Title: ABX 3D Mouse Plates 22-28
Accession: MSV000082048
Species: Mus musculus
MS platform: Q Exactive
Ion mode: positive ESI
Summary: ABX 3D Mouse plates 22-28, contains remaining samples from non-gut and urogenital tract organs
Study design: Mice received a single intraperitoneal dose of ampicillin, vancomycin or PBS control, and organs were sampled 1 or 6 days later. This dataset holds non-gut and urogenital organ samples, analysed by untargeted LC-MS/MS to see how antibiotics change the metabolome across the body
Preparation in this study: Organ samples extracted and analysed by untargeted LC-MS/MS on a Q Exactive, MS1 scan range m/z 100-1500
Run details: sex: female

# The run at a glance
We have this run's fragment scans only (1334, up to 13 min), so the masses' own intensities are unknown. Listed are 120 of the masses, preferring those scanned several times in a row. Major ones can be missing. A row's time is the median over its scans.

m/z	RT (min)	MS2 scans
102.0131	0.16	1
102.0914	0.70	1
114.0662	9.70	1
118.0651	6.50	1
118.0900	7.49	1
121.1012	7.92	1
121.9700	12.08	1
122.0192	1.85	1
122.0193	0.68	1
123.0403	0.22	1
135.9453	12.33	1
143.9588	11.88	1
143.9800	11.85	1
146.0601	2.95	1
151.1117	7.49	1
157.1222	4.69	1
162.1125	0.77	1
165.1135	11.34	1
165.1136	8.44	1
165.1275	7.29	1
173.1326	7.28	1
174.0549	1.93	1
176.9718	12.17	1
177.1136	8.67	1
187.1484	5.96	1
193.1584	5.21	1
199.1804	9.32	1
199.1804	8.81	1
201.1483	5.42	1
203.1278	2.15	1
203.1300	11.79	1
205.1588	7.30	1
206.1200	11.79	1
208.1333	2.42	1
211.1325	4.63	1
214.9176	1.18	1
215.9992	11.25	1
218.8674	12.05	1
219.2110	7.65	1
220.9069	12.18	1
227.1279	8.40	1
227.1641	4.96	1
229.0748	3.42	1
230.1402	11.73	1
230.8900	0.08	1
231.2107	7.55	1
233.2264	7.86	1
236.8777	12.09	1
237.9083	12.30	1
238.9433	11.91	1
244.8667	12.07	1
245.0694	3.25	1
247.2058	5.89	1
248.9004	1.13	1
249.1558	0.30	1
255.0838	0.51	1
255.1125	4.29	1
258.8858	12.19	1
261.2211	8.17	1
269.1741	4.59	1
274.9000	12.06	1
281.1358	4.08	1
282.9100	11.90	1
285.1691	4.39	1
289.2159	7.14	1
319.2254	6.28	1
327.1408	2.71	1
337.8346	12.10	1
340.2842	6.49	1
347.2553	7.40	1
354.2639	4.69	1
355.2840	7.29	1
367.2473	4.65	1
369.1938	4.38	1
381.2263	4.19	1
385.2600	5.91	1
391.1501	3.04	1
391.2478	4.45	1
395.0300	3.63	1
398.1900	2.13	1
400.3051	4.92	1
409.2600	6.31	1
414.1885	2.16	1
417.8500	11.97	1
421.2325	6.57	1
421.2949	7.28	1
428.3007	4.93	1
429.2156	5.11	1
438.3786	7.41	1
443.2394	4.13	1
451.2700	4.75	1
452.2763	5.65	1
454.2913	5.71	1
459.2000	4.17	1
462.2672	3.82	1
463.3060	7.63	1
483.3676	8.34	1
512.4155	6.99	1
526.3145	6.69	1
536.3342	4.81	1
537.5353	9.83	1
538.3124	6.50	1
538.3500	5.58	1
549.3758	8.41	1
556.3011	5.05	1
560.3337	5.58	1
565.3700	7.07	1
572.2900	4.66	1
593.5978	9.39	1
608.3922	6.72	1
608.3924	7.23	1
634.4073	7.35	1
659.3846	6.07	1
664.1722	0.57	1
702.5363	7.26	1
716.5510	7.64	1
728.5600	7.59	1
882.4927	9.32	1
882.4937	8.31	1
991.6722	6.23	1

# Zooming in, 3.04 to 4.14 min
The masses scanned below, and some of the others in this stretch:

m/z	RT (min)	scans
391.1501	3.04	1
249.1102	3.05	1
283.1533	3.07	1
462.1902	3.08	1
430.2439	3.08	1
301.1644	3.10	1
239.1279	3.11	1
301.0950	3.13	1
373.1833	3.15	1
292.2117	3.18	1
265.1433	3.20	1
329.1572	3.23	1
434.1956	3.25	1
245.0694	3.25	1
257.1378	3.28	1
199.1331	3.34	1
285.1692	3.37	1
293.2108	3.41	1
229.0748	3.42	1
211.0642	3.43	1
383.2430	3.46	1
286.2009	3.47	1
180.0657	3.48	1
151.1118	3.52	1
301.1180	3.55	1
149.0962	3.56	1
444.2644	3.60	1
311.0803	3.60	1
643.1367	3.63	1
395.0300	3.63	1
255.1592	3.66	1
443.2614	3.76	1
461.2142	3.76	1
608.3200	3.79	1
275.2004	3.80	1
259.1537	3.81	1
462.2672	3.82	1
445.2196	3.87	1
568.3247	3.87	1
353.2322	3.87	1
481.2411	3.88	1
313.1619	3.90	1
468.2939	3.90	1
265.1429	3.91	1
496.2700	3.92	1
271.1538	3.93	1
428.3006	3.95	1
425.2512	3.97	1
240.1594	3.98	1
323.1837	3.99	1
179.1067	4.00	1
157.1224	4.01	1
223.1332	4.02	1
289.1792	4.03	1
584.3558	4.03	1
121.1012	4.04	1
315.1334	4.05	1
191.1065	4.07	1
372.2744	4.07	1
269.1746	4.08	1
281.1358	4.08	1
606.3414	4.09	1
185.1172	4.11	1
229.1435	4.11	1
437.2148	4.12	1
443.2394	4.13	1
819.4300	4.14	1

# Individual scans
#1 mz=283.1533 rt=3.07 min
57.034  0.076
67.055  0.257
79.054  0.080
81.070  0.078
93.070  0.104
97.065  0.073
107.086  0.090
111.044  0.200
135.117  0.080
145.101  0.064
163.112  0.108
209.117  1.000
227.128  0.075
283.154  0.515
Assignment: Tentative composition C15H23O5+.
Fragment ions: 283.154 C15H23O5+ precursor | 227.128 C12H19O4+ loss of C3H4O | 209.117 C12H17O3+ loss of C3H6O2 | 163.112 C11H15O+ loss of C4H8O4 | 145.101 C11H13+ loss of C4H10O5 | 135.117 C10H15+ loss of C5H8O5 | 111.044 C6H7O2+ loss of C9H16O3 | 107.086 C8H11+ loss of C7H12O5 | 97.065 C6H9O+ loss of C9H14O4 | 93.070 C7H9+ loss of C8H14O5 | 81.070 C6H9+ | 79.054 C6H7+ | 67.055 C5H7+ | 57.034 C3H5O+

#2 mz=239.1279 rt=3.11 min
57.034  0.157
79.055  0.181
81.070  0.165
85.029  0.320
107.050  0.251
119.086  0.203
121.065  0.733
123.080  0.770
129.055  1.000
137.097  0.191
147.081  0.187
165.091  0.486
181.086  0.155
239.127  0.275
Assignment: The ion is C13H19O4+.
Fragment ions: 239.127 C13H19O4+ precursor | 181.086 C10H13O3+ loss of C3H6O | 165.091 C10H13O2+ loss of C3H6O2 | 147.081 C10H11O+ loss of C3H8O3 | 137.097 C9H13O+ loss of C4H6O3 | 129.055 C6H9O3+ loss of C7H10O | 123.080 C8H11O+ loss of C5H8O3 | 121.065 C8H9O+ loss of C5H10O3 | 119.086 C9H11+ loss of C4H8O4 | 107.050 C7H7O+ loss of C6H12O3 | 85.029 C4H5O2+ loss of C9H14O2 | 81.070 C6H9+ loss of C7H10O4 | 79.055 C6H7+ loss of C7H12O4 | 57.034 C3H5O+ loss of C10H14O3

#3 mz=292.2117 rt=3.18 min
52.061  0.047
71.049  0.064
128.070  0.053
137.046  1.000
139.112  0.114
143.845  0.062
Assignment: Fragments with one fitting formula: 137.046 C5H5N4O+, 71.049 C4H7O+.

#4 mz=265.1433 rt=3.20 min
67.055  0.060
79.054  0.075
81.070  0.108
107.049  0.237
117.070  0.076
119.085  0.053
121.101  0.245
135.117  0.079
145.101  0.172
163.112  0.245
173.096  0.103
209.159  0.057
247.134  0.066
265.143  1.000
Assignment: The ion is C15H21O4+.
Fragment ions: 265.143 C15H21O4+ precursor | 247.134 C15H19O3+ loss of H2O | 173.096 C12H13O+ loss of C3H8O3 | 163.112 C11H15O+ loss of C4H6O3 | 145.101 C11H13+ loss of C4H8O4 | 135.117 C10H15+ loss of C5H6O4 | 121.101 C9H13+ loss of C6H8O4 | 119.085 C9H11+ loss of C6H10O4 | 117.070 C9H9+ loss of C6H12O4 | 107.049 C7H7O+ loss of C8H14O3 | 81.070 C6H9+ loss of C9H12O4 | 79.054 C6H7+ loss of C9H14O4 | 67.055 C5H7+ loss of C10H14O4

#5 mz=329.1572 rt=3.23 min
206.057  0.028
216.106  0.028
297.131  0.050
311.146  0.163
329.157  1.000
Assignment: Tentative composition C14H26NaO7+.
Fragment ions: 329.157 C14H26NaO7+ precursor | 311.146 C14H24NaO6+ loss of H2O | 297.131 C13H22NaO6+ loss of CH4O

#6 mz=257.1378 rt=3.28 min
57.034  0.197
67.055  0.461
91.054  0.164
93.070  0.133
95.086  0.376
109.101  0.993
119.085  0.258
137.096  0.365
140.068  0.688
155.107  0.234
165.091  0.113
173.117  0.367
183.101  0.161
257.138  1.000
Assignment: The ion is C13H21O5+.
Fragment ions: 257.138 C13H21O5+ precursor | 183.101 C10H15O3+ loss of C3H6O2 | 173.117 C9H17O3+ loss of C4H4O2 | 165.091 C10H13O2+ loss of C3H8O3 | 155.107 C9H15O2+ loss of C4H6O3 | 137.096 C9H13O+ loss of C4H8O4 | 119.085 C9H11+ loss of C4H10O5 | 109.101 C8H13+ loss of C5H8O5 | 95.086 C7H11+ loss of C6H10O5 | 93.070 C7H9+ loss of C6H12O5 | 91.054 C7H7+ loss of C6H14O5 | 67.055 C5H7+ loss of C8H14O5 | 57.034 C3H5O+

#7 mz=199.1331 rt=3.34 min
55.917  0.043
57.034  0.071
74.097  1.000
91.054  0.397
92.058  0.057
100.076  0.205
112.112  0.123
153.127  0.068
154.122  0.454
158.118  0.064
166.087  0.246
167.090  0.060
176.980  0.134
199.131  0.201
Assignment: Fragments with one fitting formula: 158.118 C8H16NO2+, 154.122 C9H16NO+, 74.097 C4H12N+, 57.034 C3H5O+.

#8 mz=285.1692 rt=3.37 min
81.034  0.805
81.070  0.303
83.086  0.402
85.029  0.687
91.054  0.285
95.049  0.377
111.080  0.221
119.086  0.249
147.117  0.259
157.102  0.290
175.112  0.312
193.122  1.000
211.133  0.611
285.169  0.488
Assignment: The ion is C15H25O5+. Likely class: Fatty Acyls.
Fragment ions: 285.169 C15H25O5+ precursor | 211.133 C12H19O3+ loss of C3H6O2 | 193.122 C12H17O2+ loss of C3H8O3 | 175.112 C12H15O+ | 157.102 C12H13+ | 147.117 C11H15+ loss of C4H10O5 | 119.086 C9H11+ loss of C6H14O5 | 111.080 C7H11O+ loss of C8H14O4 | 95.049 C6H7O+ loss of C9H18O4 | 91.054 C7H7+ loss of C8H18O5 | 85.029 C4H5O2+ | 83.086 C6H11+ | 81.070 C6H9+ | 81.034 C5H5O+

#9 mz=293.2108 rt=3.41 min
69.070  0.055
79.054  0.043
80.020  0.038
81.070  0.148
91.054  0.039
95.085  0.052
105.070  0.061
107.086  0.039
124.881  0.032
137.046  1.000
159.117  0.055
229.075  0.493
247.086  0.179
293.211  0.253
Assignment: Fragments with one fitting formula: 159.117 C12H15+, 105.070 C8H9+, 95.085 C7H11+, 81.070 C6H9+, 69.070 C5H9+.

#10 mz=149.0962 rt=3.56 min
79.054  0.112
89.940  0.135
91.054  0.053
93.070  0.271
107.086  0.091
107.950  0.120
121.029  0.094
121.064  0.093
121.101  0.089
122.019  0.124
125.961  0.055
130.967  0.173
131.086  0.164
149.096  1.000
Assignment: The ion is C10H13O+.
Fragment ions: 149.096 C10H13O+ precursor | 131.086 C10H11+ loss of H2O | 121.101 C9H13+ loss of CO | 121.064 C8H9O+ loss of C2H4 | 107.086 C8H11+ loss of C2H2O | 93.070 C7H9+ loss of C3H4O | 91.054 C7H7+ loss of C3H6O | 79.054 C6H7+ loss of C4H6O

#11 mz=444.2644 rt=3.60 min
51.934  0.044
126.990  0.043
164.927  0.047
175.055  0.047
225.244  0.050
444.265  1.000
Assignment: Tentative composition C28H34N3O2+.

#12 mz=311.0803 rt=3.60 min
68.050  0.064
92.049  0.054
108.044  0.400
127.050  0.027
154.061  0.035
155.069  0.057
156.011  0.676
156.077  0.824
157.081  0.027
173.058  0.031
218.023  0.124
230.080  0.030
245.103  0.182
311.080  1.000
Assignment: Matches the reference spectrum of Sulfadimethoxine. Formula C12H14N4O4S, ion [M+H]+, structure COc1cc(NS(=O)(=O)c2ccc(N)cc2)nc(OC)n1. Ambiguous: Sulfadoxine (COc1ncnc(NS(=O)(=O)c2ccc(N)cc2)c1OC) fits too. Class: Benzene and substituted derivatives.
Fragment ions: 311.080 C12H15N4O4S+ precursor | 245.103 C12H13N4O2+ loss of H2O2S | 218.023 C6H8N3O4S+ loss of C6H7N | 156.077 C6H10N3O2+ loss of C6H5NO2S | 156.011 C6H6NO2S+ loss of C6H9N3O2 | 154.061 C6H8N3O2+ loss of C6H7NO2S | 127.050 C5H7N2O2+ loss of C7H8N2O2S | 108.044 C6H6NO+ | 92.049 C6H6N+

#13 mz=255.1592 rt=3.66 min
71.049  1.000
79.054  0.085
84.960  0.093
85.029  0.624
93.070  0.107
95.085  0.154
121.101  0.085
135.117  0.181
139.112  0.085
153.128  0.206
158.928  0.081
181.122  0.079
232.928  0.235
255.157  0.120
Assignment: The ion is C14H23O4+.
Fragment ions: 255.157 C14H23O4+ precursor | 181.122 C11H17O2+ loss of C3H6O2 | 153.128 C10H17O+ loss of C4H6O3 | 139.112 C9H15O+ loss of C5H8O3 | 135.117 C10H15+ loss of C4H8O4 | 121.101 C9H13+ loss of C5H10O4 | 95.085 C7H11+ loss of C7H12O4 | 93.070 C7H9+ loss of C7H14O4 | 85.029 C4H5O2+ loss of C10H18O2 | 79.054 C6H7+ loss of C8H16O4 | 71.049 C4H7O+ loss of C10H16O3

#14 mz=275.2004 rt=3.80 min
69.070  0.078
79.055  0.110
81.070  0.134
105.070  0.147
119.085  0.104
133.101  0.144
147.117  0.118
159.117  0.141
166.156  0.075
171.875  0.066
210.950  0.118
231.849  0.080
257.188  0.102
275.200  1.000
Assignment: The ion is C18H27O2+.
Fragment ions: 275.200 C18H27O2+ precursor | 159.117 C12H15+ loss of C6H12O2 | 147.117 C11H15+ loss of C7H12O2 | 133.101 C10H13+ loss of C8H14O2 | 119.085 C9H11+ loss of C9H16O2 | 105.070 C8H9+ loss of C10H18O2 | 81.070 C6H9+ loss of C12H18O2 | 79.055 C6H7+ loss of C12H20O2 | 69.070 C5H9+

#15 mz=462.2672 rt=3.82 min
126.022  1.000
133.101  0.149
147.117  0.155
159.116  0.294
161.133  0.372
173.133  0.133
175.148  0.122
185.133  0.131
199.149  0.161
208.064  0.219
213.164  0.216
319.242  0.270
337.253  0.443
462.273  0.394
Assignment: Tentative composition C26H40NO4S+.
Fragment ions: 337.253 C24H33O+ loss of C2H7NO3S | 319.242 C24H31+ | 213.164 C16H21+ | 208.064 C7H14NO4S+ | 199.149 C15H19+ | 185.133 C14H17+ | 175.148 C13H19+ | 173.133 C13H17+ | 161.133 C12H17+ | 159.116 C12H15+ | 147.117 C11H15+ | 133.101 C10H13+ | 126.022 C2H8NO3S+

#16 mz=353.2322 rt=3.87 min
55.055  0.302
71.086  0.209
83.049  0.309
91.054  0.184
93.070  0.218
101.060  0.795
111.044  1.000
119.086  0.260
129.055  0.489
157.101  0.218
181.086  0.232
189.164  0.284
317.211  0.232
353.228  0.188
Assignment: The ion is C20H33O5+.
Fragment ions: 317.211 C20H29O3+ loss of 2 H2O | 189.164 C14H21+ loss of C6H12O5 | 181.086 C10H13O3+ loss of C10H20O2 | 157.101 C12H13+ | 129.055 C6H9O3+ | 119.086 C9H11+ | 111.044 C6H7O2+ | 101.060 C5H9O2+ | 93.070 C7H9+ | 91.054 C7H7+ | 83.049 C5H7O+ | 71.086 C5H11+ | 55.055 C4H7+

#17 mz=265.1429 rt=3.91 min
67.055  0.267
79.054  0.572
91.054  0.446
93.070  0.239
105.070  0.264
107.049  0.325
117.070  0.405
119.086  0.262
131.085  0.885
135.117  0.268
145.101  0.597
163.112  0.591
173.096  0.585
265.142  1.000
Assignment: The ion is C15H21O4+.
Fragment ions: 265.142 C15H21O4+ precursor | 173.096 C12H13O+ loss of C3H8O3 | 163.112 C11H15O+ loss of C4H6O3 | 145.101 C11H13+ loss of C4H8O4 | 135.117 C10H15+ loss of C5H6O4 | 131.085 C10H11+ loss of C5H10O4 | 119.086 C9H11+ loss of C6H10O4 | 117.070 C9H9+ loss of C6H12O4 | 107.049 C7H7O+ loss of C8H14O3 | 105.070 C8H9+ loss of C7H12O4 | 93.070 C7H9+ loss of C8H12O4 | 91.054 C7H7+ loss of C8H14O4 | 79.054 C6H7+ loss of C9H14O4 | 67.055 C5H7+ loss of C10H14O4

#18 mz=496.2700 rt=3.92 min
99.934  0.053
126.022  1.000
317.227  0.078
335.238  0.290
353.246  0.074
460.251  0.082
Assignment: The ion is C26H42NO6S+. Likely class: Steroids and steroid derivatives.
Fragment ions: 460.251 C26H38NO4S+ loss of 2 H2O | 335.238 C24H31O+ | 317.227 C24H29+ | 126.022 C2H8NO3S+

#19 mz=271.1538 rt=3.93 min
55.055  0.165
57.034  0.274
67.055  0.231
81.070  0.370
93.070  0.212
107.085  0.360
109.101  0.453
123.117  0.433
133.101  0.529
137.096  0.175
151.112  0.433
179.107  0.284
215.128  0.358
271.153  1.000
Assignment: The ion is C14H23O5+.
Fragment ions: 271.153 C14H23O5+ precursor | 215.128 C11H19O4+ loss of C3H4O | 179.107 C11H15O2+ loss of C3H8O3 | 151.112 C10H15O+ loss of C4H8O4 | 137.096 C9H13O+ loss of C5H10O4 | 133.101 C10H13+ loss of C4H10O5 | 123.117 C9H15+ loss of C5H8O5 | 109.101 C8H13+ loss of C6H10O5 | 107.085 C8H11+ loss of C6H12O5 | 93.070 C7H9+ loss of C7H14O5 | 81.070 C6H9+ loss of C8H14O5 | 67.055 C5H7+ | 57.034 C3H5O+ | 55.055 C4H7+

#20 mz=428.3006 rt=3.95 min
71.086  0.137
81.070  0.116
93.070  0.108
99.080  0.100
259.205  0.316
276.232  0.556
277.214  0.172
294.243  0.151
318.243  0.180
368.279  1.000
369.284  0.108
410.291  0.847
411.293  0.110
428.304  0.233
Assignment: Likely formula C23H41NO6 ([M+H]+, ion C23H42NO6+).
Fragment ions: 428.304 C23H42NO6+ precursor | 410.291 C23H40NO5+ loss of H2O | 368.279 C21H38NO4+ loss of C2H4O2 | 318.243 C20H32NO2+ | 294.243 C18H32NO2+ loss of C5H10O4 | 276.232 C18H30NO+ loss of C5H12O5 | 99.080 C6H11O+ | 93.070 C7H9+ | 81.070 C6H9+ | 71.086 C5H11+

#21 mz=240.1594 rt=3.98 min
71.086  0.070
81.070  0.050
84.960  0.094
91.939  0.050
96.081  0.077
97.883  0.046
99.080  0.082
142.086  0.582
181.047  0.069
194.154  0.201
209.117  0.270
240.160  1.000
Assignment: The ion is C13H22NO3+. Likely class: Carboxylic acids and derivatives.
Fragment ions: 240.160 C13H22NO3+ precursor | 209.117 C12H17O3+ loss of CH5N | 194.154 C12H20NO+ loss of CH2O2 | 142.086 C7H12NO2+ loss of C6H10O | 99.080 C6H11O+ loss of C7H11NO2 | 96.081 C6H10N+ loss of C7H12O3 | 81.070 C6H9+ loss of C7H13NO3 | 71.086 C5H11+ loss of C8H11NO3

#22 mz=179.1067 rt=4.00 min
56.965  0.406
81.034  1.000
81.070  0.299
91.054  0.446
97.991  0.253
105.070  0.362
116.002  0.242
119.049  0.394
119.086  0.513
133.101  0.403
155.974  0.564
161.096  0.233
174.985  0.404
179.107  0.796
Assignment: The ion is C11H15O2+.
Fragment ions: 179.107 C11H15O2+ precursor | 161.096 C11H13O+ loss of H2O | 133.101 C10H13+ loss of CH2O2 | 119.086 C9H11+ loss of C2H4O2 | 119.049 C8H7O+ loss of C3H8O | 105.070 C8H9+ loss of C3H6O2 | 91.054 C7H7+ loss of C4H8O2 | 81.070 C6H9+ loss of C5H6O2 | 81.034 C5H5O+ loss of C6H10O

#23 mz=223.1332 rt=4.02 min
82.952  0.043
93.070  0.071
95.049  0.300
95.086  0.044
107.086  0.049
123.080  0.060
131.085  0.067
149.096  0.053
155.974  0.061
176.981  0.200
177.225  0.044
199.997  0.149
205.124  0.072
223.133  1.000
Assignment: The ion is C13H19O3+.
Fragment ions: 223.133 C13H19O3+ precursor | 149.096 C10H13O+ loss of C3H6O2 | 131.085 C10H11+ loss of C3H8O3 | 123.080 C8H11O+ loss of C5H8O2 | 107.086 C8H11+ loss of C5H8O3 | 95.086 C7H11+ loss of C6H8O3 | 95.049 C6H7O+ loss of C7H12O2 | 93.070 C7H9+ loss of C6H10O3
Candidates for C13H18O3 [M+H]+, with the chance of each: 8-(5-oxocyclopenten-1-yl)oct-6-enoic acid, O=C(O)CCCCC=CCC1=CCCC1=O: 9% | 2-(cyclohexen-1-ylmethyl)-6-(hydroxymethyl)-2H-pyran-5-one, O=C1C=CC(CC2=CCCCC2)OC1CO: 9% | something else: 82%

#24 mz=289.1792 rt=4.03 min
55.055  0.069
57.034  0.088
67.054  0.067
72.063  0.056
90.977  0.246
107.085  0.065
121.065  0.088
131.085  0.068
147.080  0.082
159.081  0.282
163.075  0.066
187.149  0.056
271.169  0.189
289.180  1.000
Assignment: The ion is C18H25O3+.
Fragment ions: 289.180 C18H25O3+ precursor | 271.169 C18H23O2+ loss of H2O | 187.149 C14H19+ loss of C4H6O3 | 163.075 C10H11O2+ loss of C8H14O | 159.081 C11H11O+ loss of C7H14O2 | 147.080 C10H11O+ loss of C8H14O2 | 131.085 C10H11+ loss of C8H14O3 | 121.065 C8H9O+ loss of C10H16O2 | 107.085 C8H11+ loss of C10H14O3 | 67.054 C5H7+ | 57.034 C3H5O+ | 55.055 C4H7+

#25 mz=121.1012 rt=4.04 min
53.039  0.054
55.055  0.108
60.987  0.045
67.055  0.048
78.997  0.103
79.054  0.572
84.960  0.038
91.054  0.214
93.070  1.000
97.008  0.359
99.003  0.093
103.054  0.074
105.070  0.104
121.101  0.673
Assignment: The ion is C9H13+.
Fragment ions: 121.101 C9H13+ precursor | 105.070 C8H9+ loss of CH4 | 93.070 C7H9+ loss of C2H4 | 91.054 C7H7+ loss of C2H6 | 79.054 C6H7+ loss of C3H6 | 67.055 C5H7+ loss of C4H6 | 55.055 C4H7+ loss of C5H6 | 53.039 C4H5+ loss of C5H8

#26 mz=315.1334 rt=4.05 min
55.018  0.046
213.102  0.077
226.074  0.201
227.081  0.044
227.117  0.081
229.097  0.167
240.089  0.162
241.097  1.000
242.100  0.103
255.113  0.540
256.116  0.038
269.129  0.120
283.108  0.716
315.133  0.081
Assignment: Likely formula C17H18N2O4 ([M+H]+, ion C17H19N2O4+).
Fragment ions: 315.133 C17H19N2O4+ precursor | 283.108 C16H15N2O3+ loss of CH4O | 269.129 C16H17N2O2+ loss of CH2O2 | 255.113 C15H15N2O2+ loss of C2H4O2 | 241.097 C14H13N2O2+ loss of C3H6O2 | 240.089 C14H12N2O2+• | 229.097 C13H13N2O2+ loss of C4H6O2 | 227.117 C14H15N2O+ loss of C3H4O3 | 227.081 C13H11N2O2+ loss of C4H8O2 | 226.074 C13H10N2O2+• | 213.102 C13H13N2O+ loss of C4H6O3 | 55.018 C3H3O+

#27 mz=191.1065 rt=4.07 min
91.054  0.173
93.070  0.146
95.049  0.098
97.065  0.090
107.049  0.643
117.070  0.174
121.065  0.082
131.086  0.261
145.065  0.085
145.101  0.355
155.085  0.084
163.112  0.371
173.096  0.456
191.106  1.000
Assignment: The ion is C12H15O2+.
Fragment ions: 191.106 C12H15O2+ precursor | 173.096 C12H13O+ loss of H2O | 163.112 C11H15O+ loss of CO | 155.085 C12H11+ loss of 2 H2O | 145.101 C11H13+ loss of CH2O2 | 145.065 C10H9O+ loss of C2H6O | 131.086 C10H11+ loss of C2H4O2 | 121.065 C8H9O+ loss of C4H6O | 117.070 C9H9+ loss of C3H6O2 | 107.049 C7H7O+ loss of C5H8O | 97.065 C6H9O+ loss of C6H6O | 95.049 C6H7O+ loss of C6H8O | 93.070 C7H9+ loss of C5H6O2 | 91.054 C7H7+ loss of C5H8O2

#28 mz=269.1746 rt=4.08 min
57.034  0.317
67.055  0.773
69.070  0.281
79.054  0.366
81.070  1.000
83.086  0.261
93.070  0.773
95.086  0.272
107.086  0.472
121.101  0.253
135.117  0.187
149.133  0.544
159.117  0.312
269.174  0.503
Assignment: The ion is C15H25O4+.
Fragment ions: 269.174 C15H25O4+ precursor | 159.117 C12H15+ | 149.133 C11H17+ loss of C4H8O4 | 135.117 C10H15+ loss of C5H10O4 | 121.101 C9H13+ loss of C6H12O4 | 107.086 C8H11+ loss of C7H14O4 | 95.086 C7H11+ loss of C8H14O4 | 93.070 C7H9+ loss of C8H16O4 | 83.086 C6H11+ loss of C9H14O4 | 81.070 C6H9+ loss of C9H16O4 | 79.054 C6H7+ loss of C9H18O4 | 69.070 C5H9+ | 67.055 C5H7+ | 57.034 C3H5O+

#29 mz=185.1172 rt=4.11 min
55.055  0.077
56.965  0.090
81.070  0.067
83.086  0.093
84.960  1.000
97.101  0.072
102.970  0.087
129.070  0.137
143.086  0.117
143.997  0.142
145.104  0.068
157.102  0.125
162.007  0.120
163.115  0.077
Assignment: Tentative composition C10H17O3+. The call may need more than this one scan. Much of the strong signal is not assigned to this ion.

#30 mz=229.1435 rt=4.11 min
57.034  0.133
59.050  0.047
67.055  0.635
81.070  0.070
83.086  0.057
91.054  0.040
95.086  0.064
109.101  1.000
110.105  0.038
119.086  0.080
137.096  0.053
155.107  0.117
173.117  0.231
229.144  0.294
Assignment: Likely formula C12H20O4 ([M+H]+, ion C12H21O4+).
Fragment ions: 229.144 C12H21O4+ precursor | 173.117 C9H17O3+ loss of C3H4O | 155.107 C9H15O2+ loss of C3H6O2 | 137.096 C9H13O+ loss of C3H8O3 | 119.086 C9H11+ | 109.101 C8H13+ loss of C4H8O4 | 95.086 C7H11+ loss of C5H10O4 | 91.054 C7H7+ | 83.086 C6H11+ loss of C6H10O4 | 81.070 C6H9+ loss of C6H12O4 | 67.055 C5H7+ loss of C7H14O4 | 59.050 C3H7O+ loss of C9H14O3 | 57.034 C3H5O+ loss of C9H16O3

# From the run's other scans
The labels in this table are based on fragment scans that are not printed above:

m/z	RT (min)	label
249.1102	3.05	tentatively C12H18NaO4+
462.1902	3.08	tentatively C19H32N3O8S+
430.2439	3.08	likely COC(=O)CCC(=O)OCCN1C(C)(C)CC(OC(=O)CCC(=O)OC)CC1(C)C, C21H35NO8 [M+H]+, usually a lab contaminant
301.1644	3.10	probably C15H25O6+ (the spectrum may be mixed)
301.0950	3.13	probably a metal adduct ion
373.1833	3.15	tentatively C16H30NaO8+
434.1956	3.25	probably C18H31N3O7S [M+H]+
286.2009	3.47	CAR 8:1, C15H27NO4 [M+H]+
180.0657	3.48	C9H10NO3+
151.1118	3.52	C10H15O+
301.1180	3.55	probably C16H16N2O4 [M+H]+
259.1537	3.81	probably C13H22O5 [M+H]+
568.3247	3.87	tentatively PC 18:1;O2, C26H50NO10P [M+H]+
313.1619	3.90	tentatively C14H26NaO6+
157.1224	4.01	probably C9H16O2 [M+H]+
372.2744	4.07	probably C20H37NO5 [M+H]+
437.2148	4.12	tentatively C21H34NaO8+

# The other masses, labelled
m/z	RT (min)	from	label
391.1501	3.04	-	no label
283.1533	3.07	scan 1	tentatively C15H23O5+
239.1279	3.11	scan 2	C13H19O4+
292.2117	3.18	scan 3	no label
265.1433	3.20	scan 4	C15H21O4+
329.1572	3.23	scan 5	tentatively C14H26NaO7+
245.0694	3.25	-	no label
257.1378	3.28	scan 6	C13H21O5+
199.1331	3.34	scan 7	no label
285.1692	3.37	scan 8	C15H25O5+
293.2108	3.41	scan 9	no label
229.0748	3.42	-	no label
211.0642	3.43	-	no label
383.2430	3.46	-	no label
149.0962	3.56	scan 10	C10H13O+
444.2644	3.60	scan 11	tentatively C28H34N3O2+
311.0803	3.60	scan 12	putatively Sulfadimethoxine or an isomer, C12H14N4O4S [M+H]+, often an added standard
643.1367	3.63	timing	probably [2M+Na]+ of the molecule that gives 311.0803 (putatively Sulfadimethoxine or an isomer), often an added standard
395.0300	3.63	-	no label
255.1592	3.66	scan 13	C14H23O4+
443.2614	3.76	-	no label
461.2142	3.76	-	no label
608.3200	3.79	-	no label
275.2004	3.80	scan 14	C18H27O2+
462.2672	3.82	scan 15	tentatively C26H40NO4S+
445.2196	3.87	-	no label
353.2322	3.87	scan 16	C20H33O5+
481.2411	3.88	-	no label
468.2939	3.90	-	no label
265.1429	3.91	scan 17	C15H21O4+
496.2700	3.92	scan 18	C26H42NO6S+
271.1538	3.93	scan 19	C14H23O5+
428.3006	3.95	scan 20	probably C23H41NO6 [M+H]+
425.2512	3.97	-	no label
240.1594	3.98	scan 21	C13H22NO3+
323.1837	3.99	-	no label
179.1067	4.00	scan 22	C11H15O2+
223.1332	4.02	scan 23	C13H19O3+
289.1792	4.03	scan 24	C18H25O3+
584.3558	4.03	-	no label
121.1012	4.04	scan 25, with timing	probably [M+H-2H2O]+ of the molecule that gives 157.1224 (C9H16O2)
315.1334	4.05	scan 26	probably C17H18N2O4 [M+H]+
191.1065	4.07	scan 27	C12H15O2+
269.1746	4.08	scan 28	C15H25O4+
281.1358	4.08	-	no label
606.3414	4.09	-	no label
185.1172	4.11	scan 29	tentatively C10H17O3+ (the spectrum may be mixed)
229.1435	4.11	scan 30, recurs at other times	probably C12H20O4 [M+H]+ (perhaps background, or a peak's tail)
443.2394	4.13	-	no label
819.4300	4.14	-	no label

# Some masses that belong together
- At 3.60 min, 2 masses probably come from one molecule, putatively Sulfadimethoxine or an isomer (C12H14N4O4S), often an added standard: 311.0803 [M+H]+ and 643.1367 [2M+Na]+.
- At 4.01 min, 2 masses probably come from one molecule, C9H16O2: 157.1224 [M+H]+ and 121.1012 [M+H-2H2O]+.